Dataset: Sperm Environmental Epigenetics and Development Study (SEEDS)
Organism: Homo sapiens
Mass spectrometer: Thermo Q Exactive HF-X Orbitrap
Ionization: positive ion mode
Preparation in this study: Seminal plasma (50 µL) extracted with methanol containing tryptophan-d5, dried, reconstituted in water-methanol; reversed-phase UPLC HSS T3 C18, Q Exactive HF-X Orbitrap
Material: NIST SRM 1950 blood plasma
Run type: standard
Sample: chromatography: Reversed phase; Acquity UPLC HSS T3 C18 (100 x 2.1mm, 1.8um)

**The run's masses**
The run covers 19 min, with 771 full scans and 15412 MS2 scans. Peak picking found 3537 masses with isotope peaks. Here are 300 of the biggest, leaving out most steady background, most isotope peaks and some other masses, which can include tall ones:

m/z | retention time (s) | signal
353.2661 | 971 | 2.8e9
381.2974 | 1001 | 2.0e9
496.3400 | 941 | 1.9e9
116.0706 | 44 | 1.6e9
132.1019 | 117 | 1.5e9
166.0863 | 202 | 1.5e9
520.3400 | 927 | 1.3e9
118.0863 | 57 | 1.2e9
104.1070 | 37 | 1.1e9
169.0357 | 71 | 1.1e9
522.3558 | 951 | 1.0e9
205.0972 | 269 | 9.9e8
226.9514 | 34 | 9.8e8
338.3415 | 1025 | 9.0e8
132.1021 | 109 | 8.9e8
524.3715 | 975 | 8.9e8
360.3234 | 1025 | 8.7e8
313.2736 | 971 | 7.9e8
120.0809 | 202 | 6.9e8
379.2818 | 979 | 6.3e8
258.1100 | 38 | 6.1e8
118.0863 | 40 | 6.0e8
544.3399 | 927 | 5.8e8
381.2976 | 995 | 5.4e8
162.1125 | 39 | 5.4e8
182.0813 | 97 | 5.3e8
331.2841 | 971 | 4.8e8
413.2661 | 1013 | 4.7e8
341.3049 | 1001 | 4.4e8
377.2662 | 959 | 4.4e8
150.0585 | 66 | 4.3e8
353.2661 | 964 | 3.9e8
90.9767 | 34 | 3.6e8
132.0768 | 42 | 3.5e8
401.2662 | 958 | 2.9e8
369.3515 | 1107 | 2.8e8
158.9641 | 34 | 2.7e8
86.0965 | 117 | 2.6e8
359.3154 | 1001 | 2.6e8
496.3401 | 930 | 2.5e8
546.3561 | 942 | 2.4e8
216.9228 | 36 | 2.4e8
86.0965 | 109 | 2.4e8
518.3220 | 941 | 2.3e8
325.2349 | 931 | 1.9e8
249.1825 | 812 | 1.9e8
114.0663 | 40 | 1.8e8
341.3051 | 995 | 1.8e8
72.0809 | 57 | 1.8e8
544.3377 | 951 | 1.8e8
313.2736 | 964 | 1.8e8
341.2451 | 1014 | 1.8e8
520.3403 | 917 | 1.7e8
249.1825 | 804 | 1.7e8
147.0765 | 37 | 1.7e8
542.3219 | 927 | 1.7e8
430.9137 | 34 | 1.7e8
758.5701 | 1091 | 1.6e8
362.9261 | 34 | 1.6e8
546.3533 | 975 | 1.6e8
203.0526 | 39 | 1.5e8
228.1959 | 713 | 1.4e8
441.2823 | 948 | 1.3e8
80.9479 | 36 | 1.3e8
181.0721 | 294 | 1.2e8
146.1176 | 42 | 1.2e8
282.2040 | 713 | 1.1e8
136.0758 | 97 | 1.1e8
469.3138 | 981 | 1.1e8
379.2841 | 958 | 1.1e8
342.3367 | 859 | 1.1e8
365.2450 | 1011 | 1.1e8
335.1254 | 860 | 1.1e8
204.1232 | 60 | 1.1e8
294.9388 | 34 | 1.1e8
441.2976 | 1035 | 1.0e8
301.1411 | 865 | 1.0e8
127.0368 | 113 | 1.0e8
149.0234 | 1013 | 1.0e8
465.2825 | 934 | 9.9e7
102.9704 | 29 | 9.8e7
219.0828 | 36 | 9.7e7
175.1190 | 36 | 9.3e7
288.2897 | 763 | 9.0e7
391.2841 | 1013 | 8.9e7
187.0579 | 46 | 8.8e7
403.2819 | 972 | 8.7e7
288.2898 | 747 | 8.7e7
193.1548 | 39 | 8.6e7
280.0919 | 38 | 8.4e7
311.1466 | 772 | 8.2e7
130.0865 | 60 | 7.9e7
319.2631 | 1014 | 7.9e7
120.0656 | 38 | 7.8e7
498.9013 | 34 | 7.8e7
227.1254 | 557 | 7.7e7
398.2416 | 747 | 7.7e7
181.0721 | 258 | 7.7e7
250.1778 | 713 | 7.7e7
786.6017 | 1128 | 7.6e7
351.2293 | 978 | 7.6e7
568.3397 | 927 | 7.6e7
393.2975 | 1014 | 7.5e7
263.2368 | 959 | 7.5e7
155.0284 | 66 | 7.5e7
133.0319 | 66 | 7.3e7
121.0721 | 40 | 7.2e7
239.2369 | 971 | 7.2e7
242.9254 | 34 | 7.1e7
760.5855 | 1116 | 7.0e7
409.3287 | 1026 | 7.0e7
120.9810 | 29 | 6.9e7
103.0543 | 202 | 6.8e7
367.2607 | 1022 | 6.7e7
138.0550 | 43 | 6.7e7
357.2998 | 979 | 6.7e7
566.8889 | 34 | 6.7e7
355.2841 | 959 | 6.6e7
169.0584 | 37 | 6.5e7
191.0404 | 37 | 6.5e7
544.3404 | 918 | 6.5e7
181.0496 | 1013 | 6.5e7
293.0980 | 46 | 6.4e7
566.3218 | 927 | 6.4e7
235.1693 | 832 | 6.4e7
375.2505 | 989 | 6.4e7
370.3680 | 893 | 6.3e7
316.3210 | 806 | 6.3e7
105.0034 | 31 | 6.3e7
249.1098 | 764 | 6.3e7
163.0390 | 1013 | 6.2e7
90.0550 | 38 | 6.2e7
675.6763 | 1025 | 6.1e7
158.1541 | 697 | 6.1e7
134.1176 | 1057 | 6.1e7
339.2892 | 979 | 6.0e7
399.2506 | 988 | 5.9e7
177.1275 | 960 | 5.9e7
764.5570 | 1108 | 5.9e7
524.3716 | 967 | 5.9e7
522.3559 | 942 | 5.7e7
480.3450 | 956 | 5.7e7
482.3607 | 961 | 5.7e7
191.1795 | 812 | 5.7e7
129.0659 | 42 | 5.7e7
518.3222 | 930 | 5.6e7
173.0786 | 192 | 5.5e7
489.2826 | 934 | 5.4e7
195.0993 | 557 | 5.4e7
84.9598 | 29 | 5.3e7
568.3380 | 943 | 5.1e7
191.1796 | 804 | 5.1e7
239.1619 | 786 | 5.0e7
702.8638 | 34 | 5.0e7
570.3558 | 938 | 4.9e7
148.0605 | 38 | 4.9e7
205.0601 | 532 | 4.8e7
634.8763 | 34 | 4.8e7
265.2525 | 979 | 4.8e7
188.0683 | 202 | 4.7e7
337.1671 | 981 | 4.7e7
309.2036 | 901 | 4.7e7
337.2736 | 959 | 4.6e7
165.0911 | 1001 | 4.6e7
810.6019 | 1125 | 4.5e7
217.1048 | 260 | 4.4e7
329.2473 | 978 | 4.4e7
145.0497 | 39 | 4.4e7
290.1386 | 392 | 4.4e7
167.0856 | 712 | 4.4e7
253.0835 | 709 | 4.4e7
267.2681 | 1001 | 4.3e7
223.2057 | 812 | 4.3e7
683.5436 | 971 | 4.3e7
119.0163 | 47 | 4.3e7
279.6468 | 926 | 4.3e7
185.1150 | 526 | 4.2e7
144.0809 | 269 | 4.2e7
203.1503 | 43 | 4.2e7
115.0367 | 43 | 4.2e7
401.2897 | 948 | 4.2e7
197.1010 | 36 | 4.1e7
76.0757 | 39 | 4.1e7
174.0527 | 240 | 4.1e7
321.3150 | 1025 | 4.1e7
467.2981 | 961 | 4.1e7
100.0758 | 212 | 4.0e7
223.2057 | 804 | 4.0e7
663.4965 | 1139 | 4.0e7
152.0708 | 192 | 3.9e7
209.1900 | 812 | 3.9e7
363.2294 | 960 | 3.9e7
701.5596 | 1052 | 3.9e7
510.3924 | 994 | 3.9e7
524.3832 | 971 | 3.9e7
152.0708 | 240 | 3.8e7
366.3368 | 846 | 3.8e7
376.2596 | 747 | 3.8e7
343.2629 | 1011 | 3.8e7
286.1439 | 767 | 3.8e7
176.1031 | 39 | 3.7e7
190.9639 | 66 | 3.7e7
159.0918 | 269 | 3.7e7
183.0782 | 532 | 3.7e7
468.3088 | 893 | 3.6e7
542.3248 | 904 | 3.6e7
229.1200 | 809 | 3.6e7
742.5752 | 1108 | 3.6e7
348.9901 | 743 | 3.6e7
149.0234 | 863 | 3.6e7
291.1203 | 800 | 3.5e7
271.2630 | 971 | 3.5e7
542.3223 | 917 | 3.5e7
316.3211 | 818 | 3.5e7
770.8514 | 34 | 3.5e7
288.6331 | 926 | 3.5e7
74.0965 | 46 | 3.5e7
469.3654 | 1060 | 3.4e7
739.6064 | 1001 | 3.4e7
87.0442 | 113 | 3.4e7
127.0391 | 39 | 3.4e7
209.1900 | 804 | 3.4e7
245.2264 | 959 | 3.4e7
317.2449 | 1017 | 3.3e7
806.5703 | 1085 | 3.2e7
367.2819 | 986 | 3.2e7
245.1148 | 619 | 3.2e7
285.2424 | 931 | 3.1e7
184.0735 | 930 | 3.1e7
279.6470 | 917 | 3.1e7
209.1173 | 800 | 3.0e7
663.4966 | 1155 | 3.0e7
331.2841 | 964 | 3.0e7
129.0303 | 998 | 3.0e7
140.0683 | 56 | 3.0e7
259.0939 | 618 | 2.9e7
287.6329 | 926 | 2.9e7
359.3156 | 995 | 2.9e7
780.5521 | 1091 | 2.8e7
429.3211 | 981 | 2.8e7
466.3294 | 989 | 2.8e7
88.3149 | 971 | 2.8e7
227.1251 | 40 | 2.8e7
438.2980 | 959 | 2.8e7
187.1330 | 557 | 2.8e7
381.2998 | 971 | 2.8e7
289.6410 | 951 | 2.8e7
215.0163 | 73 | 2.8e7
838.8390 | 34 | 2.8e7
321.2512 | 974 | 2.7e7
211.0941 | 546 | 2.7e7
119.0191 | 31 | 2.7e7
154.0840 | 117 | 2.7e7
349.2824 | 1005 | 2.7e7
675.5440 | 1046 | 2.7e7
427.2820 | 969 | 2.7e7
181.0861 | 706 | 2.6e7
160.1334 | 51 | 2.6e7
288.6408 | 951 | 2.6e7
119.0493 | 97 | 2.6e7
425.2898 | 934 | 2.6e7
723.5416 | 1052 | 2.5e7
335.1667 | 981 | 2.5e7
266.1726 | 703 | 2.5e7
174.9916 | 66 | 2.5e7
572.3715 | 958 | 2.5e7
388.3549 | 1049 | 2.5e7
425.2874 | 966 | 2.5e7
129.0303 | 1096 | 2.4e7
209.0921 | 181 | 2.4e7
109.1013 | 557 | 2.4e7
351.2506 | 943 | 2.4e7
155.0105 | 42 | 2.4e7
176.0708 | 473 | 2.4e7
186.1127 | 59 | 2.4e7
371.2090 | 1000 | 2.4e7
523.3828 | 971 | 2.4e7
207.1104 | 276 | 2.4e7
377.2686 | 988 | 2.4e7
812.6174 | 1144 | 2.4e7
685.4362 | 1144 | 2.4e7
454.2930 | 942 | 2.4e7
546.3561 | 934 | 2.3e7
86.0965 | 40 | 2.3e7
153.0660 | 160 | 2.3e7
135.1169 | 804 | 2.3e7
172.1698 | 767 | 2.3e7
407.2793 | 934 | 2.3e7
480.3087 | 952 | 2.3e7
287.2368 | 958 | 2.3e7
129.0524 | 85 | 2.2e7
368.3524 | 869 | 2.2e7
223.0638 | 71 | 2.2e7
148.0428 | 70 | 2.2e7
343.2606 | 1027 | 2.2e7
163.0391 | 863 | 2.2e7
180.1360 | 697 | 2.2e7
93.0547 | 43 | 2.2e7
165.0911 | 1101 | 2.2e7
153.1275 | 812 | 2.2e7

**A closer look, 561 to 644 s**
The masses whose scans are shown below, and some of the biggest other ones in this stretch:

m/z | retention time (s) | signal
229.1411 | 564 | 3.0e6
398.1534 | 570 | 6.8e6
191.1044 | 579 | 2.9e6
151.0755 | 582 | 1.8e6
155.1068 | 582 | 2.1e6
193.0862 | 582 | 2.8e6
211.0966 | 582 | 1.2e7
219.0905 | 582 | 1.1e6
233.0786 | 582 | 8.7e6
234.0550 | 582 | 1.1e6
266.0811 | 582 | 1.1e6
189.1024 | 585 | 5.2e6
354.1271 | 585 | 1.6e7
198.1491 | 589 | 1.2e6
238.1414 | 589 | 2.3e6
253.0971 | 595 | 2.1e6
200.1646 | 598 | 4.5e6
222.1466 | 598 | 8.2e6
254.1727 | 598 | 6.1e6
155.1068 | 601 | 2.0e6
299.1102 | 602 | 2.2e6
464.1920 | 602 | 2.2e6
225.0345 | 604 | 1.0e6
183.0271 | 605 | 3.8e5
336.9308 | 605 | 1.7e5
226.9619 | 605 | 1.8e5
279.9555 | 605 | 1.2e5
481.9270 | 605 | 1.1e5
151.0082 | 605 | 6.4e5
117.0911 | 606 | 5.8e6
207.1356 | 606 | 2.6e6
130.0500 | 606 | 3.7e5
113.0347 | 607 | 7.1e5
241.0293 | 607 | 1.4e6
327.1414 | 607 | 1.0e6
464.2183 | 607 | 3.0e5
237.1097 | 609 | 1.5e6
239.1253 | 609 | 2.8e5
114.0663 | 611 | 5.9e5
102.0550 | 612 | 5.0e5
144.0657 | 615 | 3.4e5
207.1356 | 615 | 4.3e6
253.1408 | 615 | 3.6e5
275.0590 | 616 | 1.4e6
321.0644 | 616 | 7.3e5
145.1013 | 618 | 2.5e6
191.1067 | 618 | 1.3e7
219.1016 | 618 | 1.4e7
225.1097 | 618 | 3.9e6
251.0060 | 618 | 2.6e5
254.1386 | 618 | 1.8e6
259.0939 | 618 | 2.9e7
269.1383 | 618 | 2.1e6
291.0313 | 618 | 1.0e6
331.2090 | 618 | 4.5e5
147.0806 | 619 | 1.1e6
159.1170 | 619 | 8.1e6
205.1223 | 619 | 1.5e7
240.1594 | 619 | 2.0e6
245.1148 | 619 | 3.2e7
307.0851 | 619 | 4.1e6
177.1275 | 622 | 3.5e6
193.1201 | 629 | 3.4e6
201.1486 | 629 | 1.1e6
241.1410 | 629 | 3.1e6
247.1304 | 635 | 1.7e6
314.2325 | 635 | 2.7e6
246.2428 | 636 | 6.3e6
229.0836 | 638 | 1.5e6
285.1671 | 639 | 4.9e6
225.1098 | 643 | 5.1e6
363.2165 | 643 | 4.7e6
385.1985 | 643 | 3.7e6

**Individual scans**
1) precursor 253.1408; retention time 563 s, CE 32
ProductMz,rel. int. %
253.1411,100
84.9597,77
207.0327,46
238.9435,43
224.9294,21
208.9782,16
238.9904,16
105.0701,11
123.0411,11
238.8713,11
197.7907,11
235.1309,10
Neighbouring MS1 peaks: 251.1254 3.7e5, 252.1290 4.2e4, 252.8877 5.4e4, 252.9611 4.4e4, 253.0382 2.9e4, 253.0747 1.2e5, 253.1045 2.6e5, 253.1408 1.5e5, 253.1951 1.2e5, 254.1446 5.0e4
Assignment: Likely inorganic or metal-containing ion. (p = 0.80) The spectrum may be mixed.

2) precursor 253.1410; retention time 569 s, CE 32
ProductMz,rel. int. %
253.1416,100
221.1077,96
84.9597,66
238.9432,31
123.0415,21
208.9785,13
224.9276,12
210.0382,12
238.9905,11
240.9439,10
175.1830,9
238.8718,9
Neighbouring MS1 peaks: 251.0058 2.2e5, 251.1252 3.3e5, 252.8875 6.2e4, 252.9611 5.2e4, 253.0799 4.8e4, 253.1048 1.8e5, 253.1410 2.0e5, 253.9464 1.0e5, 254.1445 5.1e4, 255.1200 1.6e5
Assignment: Tentative composition C12H22NaO4+. Another ion of the same compound would help confirm this. The spectrum may be mixed.

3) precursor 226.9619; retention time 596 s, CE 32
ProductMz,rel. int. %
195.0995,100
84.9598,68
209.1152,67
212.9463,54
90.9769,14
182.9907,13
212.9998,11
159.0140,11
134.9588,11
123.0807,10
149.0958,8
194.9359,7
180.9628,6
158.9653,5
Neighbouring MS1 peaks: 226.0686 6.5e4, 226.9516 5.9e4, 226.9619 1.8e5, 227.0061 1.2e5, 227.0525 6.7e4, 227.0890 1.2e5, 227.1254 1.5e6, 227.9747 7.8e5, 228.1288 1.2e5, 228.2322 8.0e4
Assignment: Not annotated. The spectrum may be mixed.

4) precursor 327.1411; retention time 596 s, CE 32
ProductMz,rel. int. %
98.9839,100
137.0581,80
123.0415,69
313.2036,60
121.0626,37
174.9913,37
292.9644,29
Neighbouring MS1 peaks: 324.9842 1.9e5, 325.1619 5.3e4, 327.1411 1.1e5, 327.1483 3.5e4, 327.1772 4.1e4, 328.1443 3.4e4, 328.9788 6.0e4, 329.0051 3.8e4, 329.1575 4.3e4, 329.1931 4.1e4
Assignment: Tentative composition C14H24NaO7+. The call may need more than this one scan. (p = 0.71).
Fragment ions: 137.0581 C6H10NaO2+ | 123.0415 C5H8NaO2+ | 121.0626 C6H10NaO+

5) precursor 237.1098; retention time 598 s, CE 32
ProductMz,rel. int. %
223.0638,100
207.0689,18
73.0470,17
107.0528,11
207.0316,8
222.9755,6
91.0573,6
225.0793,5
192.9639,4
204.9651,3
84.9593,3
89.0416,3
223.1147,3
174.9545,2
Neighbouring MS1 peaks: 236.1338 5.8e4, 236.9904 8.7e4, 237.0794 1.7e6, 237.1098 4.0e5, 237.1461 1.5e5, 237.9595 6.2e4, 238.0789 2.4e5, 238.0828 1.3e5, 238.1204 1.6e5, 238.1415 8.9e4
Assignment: Likely siloxane background ion. (p = 0.95) The spectrum may be mixed.

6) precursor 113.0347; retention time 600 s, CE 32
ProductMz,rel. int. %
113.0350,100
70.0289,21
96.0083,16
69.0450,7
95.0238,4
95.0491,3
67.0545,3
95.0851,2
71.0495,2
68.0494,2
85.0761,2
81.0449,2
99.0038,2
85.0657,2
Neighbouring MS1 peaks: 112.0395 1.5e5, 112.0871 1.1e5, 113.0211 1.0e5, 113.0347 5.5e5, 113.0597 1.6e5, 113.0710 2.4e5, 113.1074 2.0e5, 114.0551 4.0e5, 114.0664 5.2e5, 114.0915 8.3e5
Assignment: Tentatively Uracil, O=c1cc[nH]c(=O)[nH]1 (C4H4N2O2, [M+H]+). (p = 0.65) The spectrum may be mixed.
Fragment ions: 113.0350 C4H5N2O2+ precursor | 96.0083 C4H2NO2+ loss of NH3 | 95.0238 C4H3N2O+ loss of H2O | 70.0289 C3H4NO+ loss of HNCO | 69.0450 C3H5N2+ loss of CO2
Ranked candidates for C4H4N2O2 [M+H]+: Uracil, O=c1cc[nH]c(=O)[nH]1: 0.65 | other: 0.35

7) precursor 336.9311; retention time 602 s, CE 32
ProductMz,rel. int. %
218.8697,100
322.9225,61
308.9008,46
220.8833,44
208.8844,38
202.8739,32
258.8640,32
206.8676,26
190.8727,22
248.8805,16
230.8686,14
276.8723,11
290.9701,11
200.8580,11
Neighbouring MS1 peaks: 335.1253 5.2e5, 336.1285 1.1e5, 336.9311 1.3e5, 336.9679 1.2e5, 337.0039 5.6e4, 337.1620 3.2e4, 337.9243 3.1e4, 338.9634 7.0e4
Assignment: Likely inorganic or metal-containing ion. (p = 0.80) The spectrum may be mixed.

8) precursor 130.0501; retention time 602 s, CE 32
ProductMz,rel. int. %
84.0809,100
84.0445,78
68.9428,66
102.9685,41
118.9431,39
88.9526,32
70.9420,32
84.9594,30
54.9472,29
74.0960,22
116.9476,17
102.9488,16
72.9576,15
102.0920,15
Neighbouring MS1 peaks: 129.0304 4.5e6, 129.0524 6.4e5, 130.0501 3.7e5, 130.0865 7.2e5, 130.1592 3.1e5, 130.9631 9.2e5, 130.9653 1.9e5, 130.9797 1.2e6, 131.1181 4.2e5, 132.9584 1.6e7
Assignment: Ion C5H8NO3+, likely [M+H]+ of C5H7NO3; structure open. Some main peaks are unassigned, so the spectrum may be mixed. The spectrum may be mixed.

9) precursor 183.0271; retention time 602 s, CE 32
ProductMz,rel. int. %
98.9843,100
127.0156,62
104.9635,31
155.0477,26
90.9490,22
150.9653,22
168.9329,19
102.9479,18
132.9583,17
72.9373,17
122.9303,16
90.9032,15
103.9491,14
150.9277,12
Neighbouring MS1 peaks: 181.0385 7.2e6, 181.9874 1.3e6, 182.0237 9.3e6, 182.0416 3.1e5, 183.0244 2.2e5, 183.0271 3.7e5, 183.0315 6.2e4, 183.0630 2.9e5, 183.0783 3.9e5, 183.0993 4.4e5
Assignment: Likely inorganic or metal-containing ion. (p = 0.80) The spectrum may be mixed.

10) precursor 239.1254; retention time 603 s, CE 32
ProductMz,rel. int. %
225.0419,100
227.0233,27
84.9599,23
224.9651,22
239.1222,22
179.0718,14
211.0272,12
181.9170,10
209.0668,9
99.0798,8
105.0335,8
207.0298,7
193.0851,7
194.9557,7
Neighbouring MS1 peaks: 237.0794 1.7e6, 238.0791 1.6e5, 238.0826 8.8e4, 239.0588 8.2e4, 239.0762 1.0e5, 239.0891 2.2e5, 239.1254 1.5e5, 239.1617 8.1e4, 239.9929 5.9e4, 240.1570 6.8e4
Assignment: Likely siloxane background ion. (p = 0.95) The spectrum may be mixed.

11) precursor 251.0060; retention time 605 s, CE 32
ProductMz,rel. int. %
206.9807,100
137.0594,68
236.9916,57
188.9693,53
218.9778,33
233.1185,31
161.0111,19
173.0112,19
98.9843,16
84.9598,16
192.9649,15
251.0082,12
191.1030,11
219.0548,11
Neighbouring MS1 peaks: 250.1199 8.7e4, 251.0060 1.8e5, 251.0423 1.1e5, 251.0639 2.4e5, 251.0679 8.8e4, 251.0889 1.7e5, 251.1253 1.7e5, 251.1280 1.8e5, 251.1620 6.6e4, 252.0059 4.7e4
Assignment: Likely inorganic or metal-containing ion. (p = 0.80) The spectrum may be mixed.

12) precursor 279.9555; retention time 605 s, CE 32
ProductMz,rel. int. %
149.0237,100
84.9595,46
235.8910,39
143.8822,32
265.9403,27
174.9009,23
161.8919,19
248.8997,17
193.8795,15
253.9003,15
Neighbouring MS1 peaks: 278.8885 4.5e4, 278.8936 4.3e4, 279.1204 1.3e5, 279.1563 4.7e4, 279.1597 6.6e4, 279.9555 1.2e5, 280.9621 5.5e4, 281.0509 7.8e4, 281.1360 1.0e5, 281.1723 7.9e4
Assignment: Likely inorganic or metal-containing ion. (p = 0.80)

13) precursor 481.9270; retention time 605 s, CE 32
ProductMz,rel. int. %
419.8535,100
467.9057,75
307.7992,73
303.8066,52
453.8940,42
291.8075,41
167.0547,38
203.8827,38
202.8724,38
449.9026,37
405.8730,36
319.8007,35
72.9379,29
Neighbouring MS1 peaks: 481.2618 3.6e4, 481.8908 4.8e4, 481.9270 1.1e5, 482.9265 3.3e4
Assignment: Likely inorganic or metal-containing ion. (p = 0.80)

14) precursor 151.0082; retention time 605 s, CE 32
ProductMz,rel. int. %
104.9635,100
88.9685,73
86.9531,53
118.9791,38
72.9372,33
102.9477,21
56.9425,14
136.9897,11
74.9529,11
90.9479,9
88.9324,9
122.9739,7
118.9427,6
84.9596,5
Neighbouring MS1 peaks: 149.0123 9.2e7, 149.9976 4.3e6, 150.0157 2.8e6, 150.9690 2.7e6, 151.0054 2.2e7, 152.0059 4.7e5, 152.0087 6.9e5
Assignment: Likely inorganic or metal-containing ion. (p = 0.80)

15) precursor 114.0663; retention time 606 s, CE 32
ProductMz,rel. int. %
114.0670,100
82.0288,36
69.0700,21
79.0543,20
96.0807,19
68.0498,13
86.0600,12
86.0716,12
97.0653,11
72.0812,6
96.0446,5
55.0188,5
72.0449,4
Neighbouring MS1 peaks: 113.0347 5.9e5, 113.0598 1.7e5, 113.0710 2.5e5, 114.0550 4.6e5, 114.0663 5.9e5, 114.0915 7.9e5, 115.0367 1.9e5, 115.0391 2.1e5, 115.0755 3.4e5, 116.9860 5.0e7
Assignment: The ion is C4H8N3O+. The spectrum may be mixed.

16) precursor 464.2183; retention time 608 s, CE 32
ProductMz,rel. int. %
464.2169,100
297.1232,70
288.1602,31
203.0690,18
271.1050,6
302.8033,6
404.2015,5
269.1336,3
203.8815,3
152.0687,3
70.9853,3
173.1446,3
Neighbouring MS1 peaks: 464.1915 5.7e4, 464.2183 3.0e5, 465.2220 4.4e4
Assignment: Ion C26H30N3O5+, likely [M+H]+ of C26H29N3O5; structure open. (p = 0.93). Class: Tetrapyrroles and derivatives.
Fragment ions: 464.2169 C26H30N3O5+ precursor | 297.1232 C17H17N2O3+ | 288.1602 C17H22NO3+ | 269.1336 C21H17+ | 203.0690 C10H9N3O2+•

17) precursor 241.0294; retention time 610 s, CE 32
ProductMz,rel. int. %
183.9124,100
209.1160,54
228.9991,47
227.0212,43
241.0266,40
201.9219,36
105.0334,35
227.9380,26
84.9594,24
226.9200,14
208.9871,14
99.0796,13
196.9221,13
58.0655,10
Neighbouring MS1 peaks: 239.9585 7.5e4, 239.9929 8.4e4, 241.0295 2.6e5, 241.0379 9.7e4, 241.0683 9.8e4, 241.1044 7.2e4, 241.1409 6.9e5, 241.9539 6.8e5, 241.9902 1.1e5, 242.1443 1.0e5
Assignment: The ion is C12H10NaO2S+. Another ion of the same compound would help confirm this. The spectrum may be mixed.

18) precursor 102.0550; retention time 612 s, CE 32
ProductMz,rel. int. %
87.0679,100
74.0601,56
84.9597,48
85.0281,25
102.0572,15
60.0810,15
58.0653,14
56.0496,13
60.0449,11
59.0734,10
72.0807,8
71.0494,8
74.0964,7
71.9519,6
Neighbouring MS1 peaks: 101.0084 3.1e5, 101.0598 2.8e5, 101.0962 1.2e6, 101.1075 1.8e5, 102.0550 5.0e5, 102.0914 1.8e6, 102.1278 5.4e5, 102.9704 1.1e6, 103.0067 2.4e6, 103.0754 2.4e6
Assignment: Ion C4H8NO2+, likely [M+H]+ of C4H7NO2; structure open. The spectrum may be mixed.

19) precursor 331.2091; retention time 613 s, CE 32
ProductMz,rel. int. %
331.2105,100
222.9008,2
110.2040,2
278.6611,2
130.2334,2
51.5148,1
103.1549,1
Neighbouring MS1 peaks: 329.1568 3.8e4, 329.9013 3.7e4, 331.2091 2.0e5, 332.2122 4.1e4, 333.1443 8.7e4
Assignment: Tentative composition C21H29O3+. The selected precursor is its M+2 isotope peak.

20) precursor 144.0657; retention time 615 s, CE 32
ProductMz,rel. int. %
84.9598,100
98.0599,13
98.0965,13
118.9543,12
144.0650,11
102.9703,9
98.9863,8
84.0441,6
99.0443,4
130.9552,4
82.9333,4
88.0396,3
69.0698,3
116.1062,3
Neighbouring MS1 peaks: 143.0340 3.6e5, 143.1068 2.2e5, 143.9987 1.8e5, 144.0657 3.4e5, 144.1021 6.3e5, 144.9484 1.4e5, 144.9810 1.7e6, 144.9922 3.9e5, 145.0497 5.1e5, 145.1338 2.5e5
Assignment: Tentative composition C6H10NO3+. The call may need more than this one scan. Some main peaks are unassigned, so the spectrum may be mixed. The spectrum may be mixed.

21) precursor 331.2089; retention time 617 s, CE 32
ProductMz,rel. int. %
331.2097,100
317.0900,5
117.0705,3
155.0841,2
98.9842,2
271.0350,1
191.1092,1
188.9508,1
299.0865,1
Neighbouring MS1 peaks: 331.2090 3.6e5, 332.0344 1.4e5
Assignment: Tentative composition C21H29O3+. The selected precursor is its M+2 isotope peak.

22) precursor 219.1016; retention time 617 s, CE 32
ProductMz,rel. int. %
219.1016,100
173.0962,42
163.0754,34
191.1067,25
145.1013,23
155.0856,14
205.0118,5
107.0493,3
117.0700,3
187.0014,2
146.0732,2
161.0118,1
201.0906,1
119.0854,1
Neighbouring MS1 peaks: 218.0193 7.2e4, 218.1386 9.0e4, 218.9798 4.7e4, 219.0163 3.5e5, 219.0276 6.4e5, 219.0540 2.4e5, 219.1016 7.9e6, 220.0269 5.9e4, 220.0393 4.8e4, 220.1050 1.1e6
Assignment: The ion is C13H15O3+. (p = 1.00). Class: Phenylpropanoic acids.
Fragment ions: 219.1016 C13H15O3+ precursor | 191.1067 C12H15O2+ loss of CO | 173.0962 C12H13O+ loss of CH2O2 | 163.0754 C10H11O2+ loss of C3H4O | 155.0856 C12H11+ loss of CH2O2 + H2O | 145.1013 C11H13+ loss of C2H2O3 | 117.0700 C9H9+ | 107.0493 C7H7O+

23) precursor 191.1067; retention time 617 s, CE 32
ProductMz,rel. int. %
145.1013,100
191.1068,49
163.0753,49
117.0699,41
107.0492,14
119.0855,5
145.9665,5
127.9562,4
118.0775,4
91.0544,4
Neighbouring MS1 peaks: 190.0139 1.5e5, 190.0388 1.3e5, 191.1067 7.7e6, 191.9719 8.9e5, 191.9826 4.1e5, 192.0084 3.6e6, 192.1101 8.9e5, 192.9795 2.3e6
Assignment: Comes out with scan 22, whose fragments include this mass, so it may be a piece formed before the scan. Going by this scan only: The ion is C12H15O2+. May be an in-source fragment. (p = 1.00).
Fragment ions: 191.1068 C12H15O2+ precursor | 163.0753 C10H11O2+ loss of C2H4 | 145.1013 C11H13+ loss of CH2O2 | 119.0855 C9H11+ loss of C3H4O2 | 117.0699 C9H9+ loss of C3H6O2 | 107.0492 C7H7O+ loss of C5H8O

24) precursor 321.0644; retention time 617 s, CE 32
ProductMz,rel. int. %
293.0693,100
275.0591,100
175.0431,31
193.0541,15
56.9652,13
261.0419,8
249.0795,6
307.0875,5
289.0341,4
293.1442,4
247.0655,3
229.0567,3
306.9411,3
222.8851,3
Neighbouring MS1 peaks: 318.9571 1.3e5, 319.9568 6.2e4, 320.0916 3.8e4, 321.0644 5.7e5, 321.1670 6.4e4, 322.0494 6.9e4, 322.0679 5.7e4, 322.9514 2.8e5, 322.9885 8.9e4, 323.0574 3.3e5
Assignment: Likely calcium adduct ion: CaC14H17O6+. (p = 0.68)

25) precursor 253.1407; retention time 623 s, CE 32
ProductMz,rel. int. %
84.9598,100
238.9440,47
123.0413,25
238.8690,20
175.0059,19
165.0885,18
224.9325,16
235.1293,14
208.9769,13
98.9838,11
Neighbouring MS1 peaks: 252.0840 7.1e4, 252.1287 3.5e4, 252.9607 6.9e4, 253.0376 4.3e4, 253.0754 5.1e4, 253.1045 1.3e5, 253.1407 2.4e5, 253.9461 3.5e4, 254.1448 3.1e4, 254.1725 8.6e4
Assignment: Likely inorganic or metal-containing ion. (p = 0.80) The spectrum may be mixed.

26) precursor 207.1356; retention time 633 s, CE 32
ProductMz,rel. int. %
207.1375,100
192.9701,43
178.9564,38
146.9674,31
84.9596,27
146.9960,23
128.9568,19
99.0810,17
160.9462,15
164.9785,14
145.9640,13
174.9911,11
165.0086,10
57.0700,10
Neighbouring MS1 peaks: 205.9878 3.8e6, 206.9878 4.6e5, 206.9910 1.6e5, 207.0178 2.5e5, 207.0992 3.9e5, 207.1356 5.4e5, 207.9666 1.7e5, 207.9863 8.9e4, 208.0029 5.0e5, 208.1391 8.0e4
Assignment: Small ions: 99.0810 C6H11O+, 57.0700 C4H9+. The spectrum may be mixed.

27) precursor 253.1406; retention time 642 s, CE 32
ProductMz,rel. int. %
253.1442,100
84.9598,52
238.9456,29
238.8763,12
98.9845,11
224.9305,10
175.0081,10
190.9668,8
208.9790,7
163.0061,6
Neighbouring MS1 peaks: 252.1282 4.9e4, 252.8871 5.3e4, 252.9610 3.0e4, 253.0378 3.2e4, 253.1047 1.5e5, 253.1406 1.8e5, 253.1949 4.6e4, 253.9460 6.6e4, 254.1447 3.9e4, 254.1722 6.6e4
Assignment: Likely inorganic or metal-containing ion. (p = 0.80) The spectrum may be mixed.

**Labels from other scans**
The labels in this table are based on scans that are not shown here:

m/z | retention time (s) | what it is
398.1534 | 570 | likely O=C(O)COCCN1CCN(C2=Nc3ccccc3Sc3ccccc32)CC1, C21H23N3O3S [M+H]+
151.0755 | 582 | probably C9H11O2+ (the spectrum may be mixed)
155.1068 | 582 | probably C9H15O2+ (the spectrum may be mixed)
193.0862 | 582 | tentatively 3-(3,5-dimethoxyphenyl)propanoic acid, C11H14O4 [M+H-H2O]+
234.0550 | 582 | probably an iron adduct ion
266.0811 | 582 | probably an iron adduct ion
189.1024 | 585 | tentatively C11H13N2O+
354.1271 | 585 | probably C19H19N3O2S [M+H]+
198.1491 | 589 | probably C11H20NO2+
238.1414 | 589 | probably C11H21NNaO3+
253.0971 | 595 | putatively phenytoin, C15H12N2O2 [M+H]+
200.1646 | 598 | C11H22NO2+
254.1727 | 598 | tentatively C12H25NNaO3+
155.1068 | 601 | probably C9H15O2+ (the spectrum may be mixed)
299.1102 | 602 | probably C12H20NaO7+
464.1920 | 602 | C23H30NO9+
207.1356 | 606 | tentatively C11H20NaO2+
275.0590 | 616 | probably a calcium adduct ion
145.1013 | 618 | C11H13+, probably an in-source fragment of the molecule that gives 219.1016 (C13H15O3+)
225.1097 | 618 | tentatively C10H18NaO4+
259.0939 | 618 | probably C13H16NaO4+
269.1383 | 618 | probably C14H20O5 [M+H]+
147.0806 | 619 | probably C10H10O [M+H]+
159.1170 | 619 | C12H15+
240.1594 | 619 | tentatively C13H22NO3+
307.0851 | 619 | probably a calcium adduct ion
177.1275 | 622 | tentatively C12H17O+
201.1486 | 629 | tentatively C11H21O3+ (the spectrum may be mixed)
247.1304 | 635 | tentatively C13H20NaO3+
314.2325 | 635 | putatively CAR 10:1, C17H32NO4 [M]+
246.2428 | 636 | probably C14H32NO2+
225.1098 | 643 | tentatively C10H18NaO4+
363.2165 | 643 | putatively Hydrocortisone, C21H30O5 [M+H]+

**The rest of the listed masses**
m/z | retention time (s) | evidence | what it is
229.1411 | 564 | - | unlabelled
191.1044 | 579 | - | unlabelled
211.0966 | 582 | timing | probably [M+H]+ of the molecule that gives 193.0862 (tentatively 3-(3,5-dimethoxyphenyl)propanoic acid)
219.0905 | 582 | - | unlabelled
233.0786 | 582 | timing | probably [M+Na]+ of the molecule that gives 193.0862 (tentatively 3-(3,5-dimethoxyphenyl)propanoic acid)
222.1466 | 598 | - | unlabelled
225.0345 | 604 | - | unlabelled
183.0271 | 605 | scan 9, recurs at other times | probably an inorganic or metal-containing ion (perhaps background, or a peak's tail)
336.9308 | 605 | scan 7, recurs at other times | probably an inorganic or metal-containing ion (perhaps background, or a peak's tail)
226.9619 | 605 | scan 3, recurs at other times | unlabelled (perhaps background, or a peak's tail)
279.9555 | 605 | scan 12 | probably an inorganic or metal-containing ion
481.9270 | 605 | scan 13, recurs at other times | probably an inorganic or metal-containing ion (perhaps background, or a peak's tail)
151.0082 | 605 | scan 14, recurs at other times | probably an inorganic or metal-containing ion (perhaps background, or a peak's tail)
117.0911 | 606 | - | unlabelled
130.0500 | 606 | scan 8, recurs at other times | probably C5H7NO3 [M+H]+ (the spectrum may be mixed) (perhaps background, or a peak's tail)
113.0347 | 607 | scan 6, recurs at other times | tentatively Uracil, C4H4N2O2 [M+H]+ (the spectrum may be mixed) (perhaps background, or a peak's tail)
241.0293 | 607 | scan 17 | probably C12H10NaO2S+ (the spectrum may be mixed)
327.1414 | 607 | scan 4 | tentatively C14H24NaO7+
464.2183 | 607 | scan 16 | probably C26H29N3O5 [M+H]+
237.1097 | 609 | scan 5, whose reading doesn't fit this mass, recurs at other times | unlabelled (perhaps background, or a peak's tail)
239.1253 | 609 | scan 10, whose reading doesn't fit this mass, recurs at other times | unlabelled (perhaps background, or a peak's tail)
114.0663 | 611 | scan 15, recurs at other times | probably C4H8N3O+ (the spectrum may be mixed) (perhaps background, or a peak's tail)
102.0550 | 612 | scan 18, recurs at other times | probably C4H7NO2 [M+H]+ (the spectrum may be mixed) (perhaps background, or a peak's tail)
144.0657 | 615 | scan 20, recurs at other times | tentatively C6H10NO3+ (the spectrum may be mixed) (perhaps background, or a peak's tail)
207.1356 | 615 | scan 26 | unlabelled
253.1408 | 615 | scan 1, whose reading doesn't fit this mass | unlabelled
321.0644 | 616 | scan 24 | probably a calcium adduct ion
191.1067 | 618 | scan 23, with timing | C12H15O2+, probably an in-source fragment of the molecule that gives 219.1016 (C13H15O3+)
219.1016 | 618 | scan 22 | C13H15O3+
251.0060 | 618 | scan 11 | probably an inorganic or metal-containing ion
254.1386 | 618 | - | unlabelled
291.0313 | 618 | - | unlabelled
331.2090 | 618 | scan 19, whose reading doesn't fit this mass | unlabelled
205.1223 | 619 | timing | probably [M+H-H2O]+ of the molecule that gives 240.1594 (tentatively C13H18O3)
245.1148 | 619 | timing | probably [M+Na]+ of the molecule that gives 240.1594 (tentatively C13H18O3)
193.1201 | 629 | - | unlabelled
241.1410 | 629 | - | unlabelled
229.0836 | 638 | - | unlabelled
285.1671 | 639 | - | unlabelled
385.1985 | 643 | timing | probably [M+Na]+ of the molecule that gives 363.2165 (putatively Hydrocortisone)

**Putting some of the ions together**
- At 582 s, 3 masses probably come from one molecule, tentatively 3-(3,5-dimethoxyphenyl)propanoic acid (C11H14O4): 193.0862 [M+H-H2O]+, 211.0966 [M+H]+ and 233.0786 [M+Na]+.
- At 619 s, 3 masses probably come from one molecule, C13H18O3: 240.1594 [M+NH4]+, 245.1148 [M+Na]+ and 205.1223 [M+H-H2O]+.
- At 643 s, 2 masses probably come from one molecule, putatively Hydrocortisone (C21H30O5): 363.2165 [M+H]+ and 385.1985 [M+Na]+.